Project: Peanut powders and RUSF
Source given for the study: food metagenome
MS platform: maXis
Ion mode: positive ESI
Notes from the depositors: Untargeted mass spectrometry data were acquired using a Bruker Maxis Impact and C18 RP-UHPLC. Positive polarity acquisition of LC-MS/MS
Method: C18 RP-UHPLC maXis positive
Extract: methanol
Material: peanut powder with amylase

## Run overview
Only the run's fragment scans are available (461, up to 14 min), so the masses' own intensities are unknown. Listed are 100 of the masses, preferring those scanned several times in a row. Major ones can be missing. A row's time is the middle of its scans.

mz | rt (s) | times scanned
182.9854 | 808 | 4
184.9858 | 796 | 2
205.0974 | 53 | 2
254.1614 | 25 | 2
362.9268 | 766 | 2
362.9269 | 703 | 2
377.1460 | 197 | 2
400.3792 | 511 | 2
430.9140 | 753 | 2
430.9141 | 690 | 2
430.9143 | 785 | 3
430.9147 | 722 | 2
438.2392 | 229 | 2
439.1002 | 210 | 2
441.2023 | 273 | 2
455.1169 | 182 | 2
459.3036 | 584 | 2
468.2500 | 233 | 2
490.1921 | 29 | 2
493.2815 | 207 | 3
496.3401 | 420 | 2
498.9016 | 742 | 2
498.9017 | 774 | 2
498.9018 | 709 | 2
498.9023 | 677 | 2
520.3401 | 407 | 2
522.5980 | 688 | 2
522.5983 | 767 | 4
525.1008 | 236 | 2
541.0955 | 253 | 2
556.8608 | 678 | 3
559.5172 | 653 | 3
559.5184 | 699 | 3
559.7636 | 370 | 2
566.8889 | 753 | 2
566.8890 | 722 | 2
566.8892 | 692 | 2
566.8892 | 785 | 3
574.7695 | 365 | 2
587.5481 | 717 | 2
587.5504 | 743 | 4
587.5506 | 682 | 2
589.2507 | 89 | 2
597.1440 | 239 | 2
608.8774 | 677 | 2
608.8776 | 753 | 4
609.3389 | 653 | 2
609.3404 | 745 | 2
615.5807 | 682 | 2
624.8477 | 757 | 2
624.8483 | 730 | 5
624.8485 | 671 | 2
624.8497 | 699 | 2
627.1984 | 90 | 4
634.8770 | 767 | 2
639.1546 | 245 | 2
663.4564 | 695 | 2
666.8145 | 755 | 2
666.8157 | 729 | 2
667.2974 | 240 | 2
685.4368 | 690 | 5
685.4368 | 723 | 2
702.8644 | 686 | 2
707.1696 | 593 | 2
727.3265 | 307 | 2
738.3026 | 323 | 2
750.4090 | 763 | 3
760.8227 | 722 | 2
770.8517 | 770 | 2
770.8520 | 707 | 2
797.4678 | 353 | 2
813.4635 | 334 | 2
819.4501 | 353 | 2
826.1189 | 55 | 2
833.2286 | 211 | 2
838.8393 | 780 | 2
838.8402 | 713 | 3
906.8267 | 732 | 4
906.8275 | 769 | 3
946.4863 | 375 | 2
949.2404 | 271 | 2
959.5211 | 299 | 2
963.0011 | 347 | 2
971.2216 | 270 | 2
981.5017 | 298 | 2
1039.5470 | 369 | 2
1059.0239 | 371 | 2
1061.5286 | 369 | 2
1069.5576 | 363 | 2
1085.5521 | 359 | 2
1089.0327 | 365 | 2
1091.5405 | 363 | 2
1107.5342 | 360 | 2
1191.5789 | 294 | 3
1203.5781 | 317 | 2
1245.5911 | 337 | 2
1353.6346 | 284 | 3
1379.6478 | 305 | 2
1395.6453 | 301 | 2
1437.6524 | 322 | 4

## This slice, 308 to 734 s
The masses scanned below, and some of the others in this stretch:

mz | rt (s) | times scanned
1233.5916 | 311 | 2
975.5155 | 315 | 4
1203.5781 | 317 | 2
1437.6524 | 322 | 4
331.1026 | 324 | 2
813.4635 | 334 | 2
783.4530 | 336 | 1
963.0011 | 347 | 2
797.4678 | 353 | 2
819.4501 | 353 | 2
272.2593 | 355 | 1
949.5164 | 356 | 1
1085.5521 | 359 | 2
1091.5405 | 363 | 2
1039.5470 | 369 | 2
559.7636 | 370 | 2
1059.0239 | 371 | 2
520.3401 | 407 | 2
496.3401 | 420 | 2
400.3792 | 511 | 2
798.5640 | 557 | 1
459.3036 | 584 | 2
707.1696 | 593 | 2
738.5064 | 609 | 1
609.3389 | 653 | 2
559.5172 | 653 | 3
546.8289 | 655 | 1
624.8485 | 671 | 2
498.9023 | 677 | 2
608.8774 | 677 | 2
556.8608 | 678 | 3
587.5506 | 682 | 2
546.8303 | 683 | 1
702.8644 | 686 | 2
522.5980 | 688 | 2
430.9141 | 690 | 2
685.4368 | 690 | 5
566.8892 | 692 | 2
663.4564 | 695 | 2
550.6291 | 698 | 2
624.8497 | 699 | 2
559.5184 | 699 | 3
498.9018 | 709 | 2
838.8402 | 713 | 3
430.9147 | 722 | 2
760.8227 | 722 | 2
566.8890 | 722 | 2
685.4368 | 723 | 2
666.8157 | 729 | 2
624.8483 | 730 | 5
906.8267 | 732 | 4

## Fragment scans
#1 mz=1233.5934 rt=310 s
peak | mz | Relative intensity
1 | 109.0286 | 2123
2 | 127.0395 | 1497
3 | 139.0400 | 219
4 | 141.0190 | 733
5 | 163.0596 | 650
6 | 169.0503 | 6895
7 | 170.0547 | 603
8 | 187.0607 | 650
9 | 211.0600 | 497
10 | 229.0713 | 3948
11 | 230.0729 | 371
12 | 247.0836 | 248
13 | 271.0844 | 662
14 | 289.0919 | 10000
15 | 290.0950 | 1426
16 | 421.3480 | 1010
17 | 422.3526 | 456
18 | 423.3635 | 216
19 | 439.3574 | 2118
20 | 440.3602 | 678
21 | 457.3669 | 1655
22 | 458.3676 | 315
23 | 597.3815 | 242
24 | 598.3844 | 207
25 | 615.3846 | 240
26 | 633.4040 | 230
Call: Assigned product ions: 289.0919 C12H17O8+, 169.0503 C8H9O4+. The ion is C59H93O27+. Estimated probability 0.97. Likely class: Organooxygen compounds.

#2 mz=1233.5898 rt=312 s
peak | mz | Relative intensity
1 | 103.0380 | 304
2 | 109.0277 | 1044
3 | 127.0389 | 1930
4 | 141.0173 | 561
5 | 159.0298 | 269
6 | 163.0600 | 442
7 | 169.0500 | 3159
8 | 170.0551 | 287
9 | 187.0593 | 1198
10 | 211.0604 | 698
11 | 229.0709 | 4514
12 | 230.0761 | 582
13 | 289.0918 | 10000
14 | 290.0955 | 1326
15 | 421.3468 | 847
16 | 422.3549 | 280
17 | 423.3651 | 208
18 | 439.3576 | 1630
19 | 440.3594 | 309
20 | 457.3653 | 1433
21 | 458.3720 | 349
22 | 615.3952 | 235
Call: Peaks explained: 289.0918 C12H17O8+, 229.0709 C10H13O6+, 169.0500 C8H9O4+. The ion is C59H93O27+. Estimated probability 0.97. Likely class: Organooxygen compounds.

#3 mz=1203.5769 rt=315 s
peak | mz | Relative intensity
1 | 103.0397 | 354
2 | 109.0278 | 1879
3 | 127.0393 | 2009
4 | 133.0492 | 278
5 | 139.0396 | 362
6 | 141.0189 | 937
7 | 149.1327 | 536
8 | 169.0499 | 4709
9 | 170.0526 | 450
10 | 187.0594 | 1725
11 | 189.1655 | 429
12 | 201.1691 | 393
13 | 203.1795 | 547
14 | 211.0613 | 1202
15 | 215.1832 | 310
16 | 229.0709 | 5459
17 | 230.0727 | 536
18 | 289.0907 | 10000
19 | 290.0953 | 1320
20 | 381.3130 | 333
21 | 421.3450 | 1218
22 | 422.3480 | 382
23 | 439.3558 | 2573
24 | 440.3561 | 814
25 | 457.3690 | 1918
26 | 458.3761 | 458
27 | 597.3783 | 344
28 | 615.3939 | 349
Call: Assigned ions: 229.0709 C10H13O6+, 169.0499 C8H9O4+, 127.0393 C6H7O3+. The ion is C58H91O26+. Estimated probability 0.99.

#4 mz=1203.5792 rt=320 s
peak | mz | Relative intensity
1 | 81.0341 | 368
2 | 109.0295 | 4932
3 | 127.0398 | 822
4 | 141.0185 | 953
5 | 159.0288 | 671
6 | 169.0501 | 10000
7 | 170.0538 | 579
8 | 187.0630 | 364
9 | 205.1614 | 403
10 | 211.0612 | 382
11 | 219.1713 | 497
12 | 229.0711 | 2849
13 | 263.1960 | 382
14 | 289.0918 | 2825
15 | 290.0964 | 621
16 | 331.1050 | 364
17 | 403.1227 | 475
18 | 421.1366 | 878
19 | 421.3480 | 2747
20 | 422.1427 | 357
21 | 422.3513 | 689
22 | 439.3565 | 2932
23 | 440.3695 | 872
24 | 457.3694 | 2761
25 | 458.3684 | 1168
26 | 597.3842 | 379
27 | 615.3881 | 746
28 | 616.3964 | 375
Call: Fragments: 439.3565 C30H47O2+, 229.0711 C10H13O6+, 169.0501 C8H9O4+, 109.0295 C6H5O2+. The ion is C58H91O26+. Estimated probability 0.99.

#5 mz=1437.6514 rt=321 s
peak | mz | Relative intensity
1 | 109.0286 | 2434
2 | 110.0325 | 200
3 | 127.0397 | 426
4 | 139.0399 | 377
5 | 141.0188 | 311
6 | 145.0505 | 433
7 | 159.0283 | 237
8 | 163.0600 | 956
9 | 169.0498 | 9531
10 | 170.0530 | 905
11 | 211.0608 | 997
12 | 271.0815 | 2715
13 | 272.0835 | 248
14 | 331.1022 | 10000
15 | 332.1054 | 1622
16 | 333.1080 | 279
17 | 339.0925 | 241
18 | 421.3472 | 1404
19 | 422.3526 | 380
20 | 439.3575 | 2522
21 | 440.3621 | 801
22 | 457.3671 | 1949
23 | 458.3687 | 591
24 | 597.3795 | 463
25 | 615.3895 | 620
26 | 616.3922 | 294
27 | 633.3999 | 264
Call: [M+H]+ of C67H104O33. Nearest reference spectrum soyasaponin Ab, O(C1OC(COC(C)=O)C(OC(C)=O)C(OC(C)=O)C1OC(C)=O)C1C(O)COC(OC2C(O)C(C)(C)CC3C4=CCC5C6(C)CCC(OC7OC(C(=O)O)C(O)C(O)C7OC7OC(CO)C(O)C(O)C7OC7OC(CO)C(O)C(O)C7O)C(C)(CO)C6CCC5(C)C4(C)CCC32C)C1O; the fit is partial, so an isomer is as likely. Class: Lipids and lipid-like molecules > Prenol lipids.

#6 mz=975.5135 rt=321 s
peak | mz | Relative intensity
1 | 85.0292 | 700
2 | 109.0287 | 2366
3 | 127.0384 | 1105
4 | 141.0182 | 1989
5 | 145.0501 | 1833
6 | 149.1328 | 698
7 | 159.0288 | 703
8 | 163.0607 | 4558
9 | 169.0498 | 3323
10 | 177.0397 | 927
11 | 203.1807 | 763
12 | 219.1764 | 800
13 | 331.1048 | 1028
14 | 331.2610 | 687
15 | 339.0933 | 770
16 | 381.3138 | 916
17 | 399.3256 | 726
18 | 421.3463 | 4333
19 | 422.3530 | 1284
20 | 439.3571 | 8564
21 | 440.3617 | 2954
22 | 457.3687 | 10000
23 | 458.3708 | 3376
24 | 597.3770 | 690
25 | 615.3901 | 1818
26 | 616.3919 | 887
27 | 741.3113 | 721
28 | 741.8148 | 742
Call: Peaks explained: 457.3687 C30H49O3+, 439.3571 C30H47O2+. Ion C48H79O20+, likely [M+H]+ of C48H78O20; structure open. Estimated probability 0.96.

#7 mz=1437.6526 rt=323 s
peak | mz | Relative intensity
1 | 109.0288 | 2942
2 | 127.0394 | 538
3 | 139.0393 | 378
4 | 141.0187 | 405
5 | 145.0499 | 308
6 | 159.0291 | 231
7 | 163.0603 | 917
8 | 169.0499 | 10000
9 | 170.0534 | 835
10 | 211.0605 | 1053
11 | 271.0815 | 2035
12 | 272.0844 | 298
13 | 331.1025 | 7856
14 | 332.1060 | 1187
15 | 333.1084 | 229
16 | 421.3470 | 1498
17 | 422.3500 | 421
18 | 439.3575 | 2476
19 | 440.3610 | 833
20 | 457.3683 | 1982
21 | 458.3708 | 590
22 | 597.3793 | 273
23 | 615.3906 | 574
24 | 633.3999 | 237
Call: Formula C67H104O33, ion [M+H]+. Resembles soyasaponin Ab (CC(=O)OCC1OC(OC2C(O)COC(OC3C(O)C(C)(C)CC4C5=CCC6C7(C)CCC(OC8OC(C(=O)O)C(O)C(O)C8OC8OC(CO)C(O)C(O)C8OC8OC(CO)C(O)C(O)C8O)C(C)(CO)C7CCC6(C)C5(C)CCC43C)C2O)C(OC(C)=O)C(OC(C)=O)C1OC(C)=O) but not peak for peak; possibly an isomer. Class: Lipids and lipid-like molecules / Prenol lipids.

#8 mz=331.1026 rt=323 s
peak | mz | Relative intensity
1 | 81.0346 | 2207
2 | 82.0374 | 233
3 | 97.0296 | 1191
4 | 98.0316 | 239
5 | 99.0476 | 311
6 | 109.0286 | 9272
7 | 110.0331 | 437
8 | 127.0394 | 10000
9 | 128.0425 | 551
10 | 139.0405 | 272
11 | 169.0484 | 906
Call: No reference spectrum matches. Formula: undetermined. Small ions: 127.0394 C6H7O3+, 109.0286 C6H5O2+.

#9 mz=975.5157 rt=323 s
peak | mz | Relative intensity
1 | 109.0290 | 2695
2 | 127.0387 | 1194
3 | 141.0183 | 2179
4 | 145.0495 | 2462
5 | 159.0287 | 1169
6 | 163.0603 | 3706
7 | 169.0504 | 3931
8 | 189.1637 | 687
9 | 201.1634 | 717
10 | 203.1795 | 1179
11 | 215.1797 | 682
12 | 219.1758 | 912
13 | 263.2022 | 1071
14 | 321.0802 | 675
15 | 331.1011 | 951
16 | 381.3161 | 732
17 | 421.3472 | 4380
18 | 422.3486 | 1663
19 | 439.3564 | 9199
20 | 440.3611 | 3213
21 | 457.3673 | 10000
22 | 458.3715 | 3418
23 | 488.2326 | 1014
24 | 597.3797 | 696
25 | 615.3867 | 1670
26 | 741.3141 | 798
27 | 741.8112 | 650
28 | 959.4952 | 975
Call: Assigned ions: 457.3673 C30H49O3+, 421.3472 C30H45O+, 169.0504 C8H9O4+, 163.0603 C6H11O5+. Ion C48H79O20+, likely [M+H]+ of C48H78O20; structure open. Estimated probability 0.96.

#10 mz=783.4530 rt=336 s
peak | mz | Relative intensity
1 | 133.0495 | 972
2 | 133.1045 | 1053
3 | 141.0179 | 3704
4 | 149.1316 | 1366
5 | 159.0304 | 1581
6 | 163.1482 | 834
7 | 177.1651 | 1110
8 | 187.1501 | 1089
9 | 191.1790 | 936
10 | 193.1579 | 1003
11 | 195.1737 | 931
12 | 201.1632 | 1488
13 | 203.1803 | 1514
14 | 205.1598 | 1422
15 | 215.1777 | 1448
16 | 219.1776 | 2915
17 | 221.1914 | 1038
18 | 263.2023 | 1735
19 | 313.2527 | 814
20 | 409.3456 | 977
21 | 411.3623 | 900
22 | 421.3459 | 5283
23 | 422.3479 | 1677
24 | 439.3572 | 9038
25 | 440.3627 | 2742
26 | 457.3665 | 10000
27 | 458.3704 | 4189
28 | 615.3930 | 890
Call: Fragments: 439.3572 C30H47O2+, 205.1598 C14H21O+, 203.1803 C15H23+, 141.0179 C6H5O4+. Ion C41H67O14+, likely [M+H]+ of C41H66O14; structure open.

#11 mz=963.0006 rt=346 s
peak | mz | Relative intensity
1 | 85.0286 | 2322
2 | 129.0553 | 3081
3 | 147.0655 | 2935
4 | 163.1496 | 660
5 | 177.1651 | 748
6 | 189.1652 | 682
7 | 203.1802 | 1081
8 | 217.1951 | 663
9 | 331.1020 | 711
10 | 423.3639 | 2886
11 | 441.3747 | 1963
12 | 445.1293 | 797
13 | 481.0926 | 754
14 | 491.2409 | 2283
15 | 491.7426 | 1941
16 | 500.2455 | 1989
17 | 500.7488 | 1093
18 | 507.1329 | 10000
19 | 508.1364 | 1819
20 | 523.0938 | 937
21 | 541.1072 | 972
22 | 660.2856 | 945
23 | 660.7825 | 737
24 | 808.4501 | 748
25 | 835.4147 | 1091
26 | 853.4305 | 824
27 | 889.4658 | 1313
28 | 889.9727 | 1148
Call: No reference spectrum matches. Formula: undetermined. Small ions: 147.0655 C6H11O4+, 129.0553 C6H9O3+, 85.0286 C4H5O2+.

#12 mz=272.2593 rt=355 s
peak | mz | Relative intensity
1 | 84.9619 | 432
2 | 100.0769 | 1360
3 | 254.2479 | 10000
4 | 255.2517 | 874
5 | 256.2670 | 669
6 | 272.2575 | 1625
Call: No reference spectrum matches. Tentative formulas, best first: C16H34NO2+, score 0.90. The first would be C16H33NO2 as [M+H]+. Under C16H34NO2+: peaks explained: 254.2479 C16H32NO+, 100.0769 C5H10NO+. Mass differences fit H2O to 254.2479.

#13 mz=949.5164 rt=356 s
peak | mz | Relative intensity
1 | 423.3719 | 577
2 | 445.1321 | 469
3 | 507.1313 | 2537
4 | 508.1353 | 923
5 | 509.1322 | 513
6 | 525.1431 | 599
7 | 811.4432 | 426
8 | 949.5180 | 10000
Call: Assigned ions: 525.1431 C18H30NaO16+, 507.1313 C27H23O10+. [M+Na]+ of C48H78O17; a weak lead is CC1OC(OC2C(OC3C(OC4CCC5(C)C(CCC6(C)C5CC=C5C7CC(C)(C)CC(O)C7(C)CCC56C)C4(C)C)OC(C(=O)O)C(O)C3O)OC(CO)C(O)C2O)C(O)C(O)C1O or something close to it. Estimated probability 0.66.

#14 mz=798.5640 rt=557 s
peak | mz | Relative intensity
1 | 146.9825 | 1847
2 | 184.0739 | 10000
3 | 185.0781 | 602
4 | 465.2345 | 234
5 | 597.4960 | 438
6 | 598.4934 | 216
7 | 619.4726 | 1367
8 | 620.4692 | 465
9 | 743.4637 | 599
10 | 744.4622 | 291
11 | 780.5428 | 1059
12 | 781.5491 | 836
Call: Ion C44H81NO9P+, likely [M+H]+ of C44H80NO9P; structure open. Estimated probability 0.80. Likely class: Glycerophospholipids.

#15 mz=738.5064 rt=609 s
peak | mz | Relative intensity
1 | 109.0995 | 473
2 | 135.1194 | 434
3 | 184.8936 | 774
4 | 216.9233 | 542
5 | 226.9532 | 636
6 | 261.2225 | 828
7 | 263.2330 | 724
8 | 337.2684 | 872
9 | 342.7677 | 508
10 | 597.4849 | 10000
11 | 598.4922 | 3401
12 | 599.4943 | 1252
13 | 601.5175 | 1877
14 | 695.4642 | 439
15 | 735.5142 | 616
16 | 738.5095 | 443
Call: The ion is C41H73NO8P+. This scan alone may not settle the call.

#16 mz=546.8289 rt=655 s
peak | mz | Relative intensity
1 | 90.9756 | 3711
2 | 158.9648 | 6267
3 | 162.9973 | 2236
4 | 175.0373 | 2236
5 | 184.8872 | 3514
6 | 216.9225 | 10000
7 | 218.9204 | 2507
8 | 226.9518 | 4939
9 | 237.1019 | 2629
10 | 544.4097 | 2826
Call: Reads as inorganic or metal-containing ion. Estimated probability 0.65.

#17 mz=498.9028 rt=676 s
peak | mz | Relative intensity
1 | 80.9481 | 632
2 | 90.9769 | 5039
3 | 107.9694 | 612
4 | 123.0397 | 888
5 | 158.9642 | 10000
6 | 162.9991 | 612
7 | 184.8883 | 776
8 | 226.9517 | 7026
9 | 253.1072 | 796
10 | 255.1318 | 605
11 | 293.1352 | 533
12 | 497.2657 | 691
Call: Reads as salt cluster ion. Estimated probability 0.96.

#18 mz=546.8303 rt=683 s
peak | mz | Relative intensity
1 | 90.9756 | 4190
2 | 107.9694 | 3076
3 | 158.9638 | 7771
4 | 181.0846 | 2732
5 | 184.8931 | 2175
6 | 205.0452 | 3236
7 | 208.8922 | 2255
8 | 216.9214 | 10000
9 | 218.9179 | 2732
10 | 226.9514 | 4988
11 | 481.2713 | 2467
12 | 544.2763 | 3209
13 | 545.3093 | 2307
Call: Reads as inorganic or metal-containing ion. Estimated probability 0.65.

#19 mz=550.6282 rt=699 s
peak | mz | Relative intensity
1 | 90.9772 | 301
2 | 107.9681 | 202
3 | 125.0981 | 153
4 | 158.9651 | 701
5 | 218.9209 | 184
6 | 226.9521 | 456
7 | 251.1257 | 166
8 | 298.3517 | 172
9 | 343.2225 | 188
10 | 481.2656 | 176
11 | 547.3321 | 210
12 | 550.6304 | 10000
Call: Reads as inorganic or metal-containing ion. Estimated probability 0.80.

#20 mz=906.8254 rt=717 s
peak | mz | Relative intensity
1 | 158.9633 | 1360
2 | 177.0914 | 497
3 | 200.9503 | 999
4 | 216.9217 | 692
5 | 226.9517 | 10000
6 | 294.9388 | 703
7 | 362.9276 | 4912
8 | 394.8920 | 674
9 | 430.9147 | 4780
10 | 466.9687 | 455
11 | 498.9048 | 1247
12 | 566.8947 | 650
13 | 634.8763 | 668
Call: Reads as salt cluster ion. Estimated probability 0.90.

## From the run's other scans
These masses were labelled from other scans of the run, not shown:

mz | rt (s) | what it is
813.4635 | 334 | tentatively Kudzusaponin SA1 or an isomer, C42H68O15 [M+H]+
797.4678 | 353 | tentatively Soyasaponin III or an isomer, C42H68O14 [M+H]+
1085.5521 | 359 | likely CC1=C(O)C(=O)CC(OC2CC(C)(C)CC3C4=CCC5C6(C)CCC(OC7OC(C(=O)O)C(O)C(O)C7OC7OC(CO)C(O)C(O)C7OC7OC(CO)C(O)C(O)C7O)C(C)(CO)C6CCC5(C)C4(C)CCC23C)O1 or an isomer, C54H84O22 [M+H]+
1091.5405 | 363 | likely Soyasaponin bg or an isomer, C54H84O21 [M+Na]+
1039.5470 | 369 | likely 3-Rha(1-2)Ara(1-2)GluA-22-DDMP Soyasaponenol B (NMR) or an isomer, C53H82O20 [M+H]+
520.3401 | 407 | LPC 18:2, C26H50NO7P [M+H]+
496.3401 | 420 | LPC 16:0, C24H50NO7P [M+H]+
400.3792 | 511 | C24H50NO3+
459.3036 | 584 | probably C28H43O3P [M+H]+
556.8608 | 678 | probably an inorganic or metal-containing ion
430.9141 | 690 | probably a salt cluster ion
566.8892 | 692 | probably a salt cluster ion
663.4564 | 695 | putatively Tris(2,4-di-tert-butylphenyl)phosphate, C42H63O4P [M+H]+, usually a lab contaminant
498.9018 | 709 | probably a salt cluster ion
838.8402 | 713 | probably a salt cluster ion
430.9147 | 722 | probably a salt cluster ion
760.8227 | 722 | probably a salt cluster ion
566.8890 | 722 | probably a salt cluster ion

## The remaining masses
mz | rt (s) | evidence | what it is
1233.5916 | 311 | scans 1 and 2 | C59H93O27+
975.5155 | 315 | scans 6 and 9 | probably C48H78O20 [M+H]+
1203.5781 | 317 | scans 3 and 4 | C58H91O26+
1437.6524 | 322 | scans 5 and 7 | tentatively soyasaponin Ab or an isomer, C67H104O33 [M+H]+
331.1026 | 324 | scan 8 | no label
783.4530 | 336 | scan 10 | probably C41H66O14 [M+H]+
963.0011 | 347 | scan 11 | no label
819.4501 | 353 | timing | probably [M+Na]+ of the molecule that gives 797.4678 (tentatively Soyasaponin III or an isomer)
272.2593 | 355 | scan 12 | no label
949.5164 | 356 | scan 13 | tentatively CC1OC(OC2C(OC3C(OC4CCC5(C)C(CCC6(C)C5CC=C5C7CC(C)(C)CC(O)C7(C)CCC56C)C4(C)C)OC(C(=O)O)C(O)C3O)OC(CO)C(O)C2O)C(O)C(O)C1O or an isomer, C48H78O17 [M+Na]+
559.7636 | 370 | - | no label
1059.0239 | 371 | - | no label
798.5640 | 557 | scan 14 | probably C44H80NO9P [M+H]+
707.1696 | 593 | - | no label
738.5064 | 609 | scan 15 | probably C41H73NO8P+
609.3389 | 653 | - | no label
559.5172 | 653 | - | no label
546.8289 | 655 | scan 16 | probably an inorganic or metal-containing ion
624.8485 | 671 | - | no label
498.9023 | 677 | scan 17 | probably a salt cluster ion
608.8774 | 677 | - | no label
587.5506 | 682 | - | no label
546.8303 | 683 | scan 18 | probably an inorganic or metal-containing ion
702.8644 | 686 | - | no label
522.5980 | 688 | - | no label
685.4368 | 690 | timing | probably [M+Na]+ of the molecule that gives 663.4564 (putatively Tris(2,4-di-tert-butylphenyl)phosphate), usually a lab contaminant
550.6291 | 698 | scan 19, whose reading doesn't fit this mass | no label
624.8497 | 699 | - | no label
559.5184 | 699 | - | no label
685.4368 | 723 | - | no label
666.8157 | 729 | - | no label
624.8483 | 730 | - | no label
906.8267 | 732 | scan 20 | probably a salt cluster ion

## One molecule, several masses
- At 353 s, 2 masses probably come from one molecule, tentatively Soyasaponin III or an isomer (C42H68O14): 797.4678 [M+H]+ and 819.4501 [M+Na]+.
- At 695 s, 2 masses probably come from one molecule, putatively Tris(2,4-di-tert-butylphenyl)phosphate (C42H63O4P), usually a lab contaminant: 663.4564 [M+H]+ and 685.4368 [M+Na]+.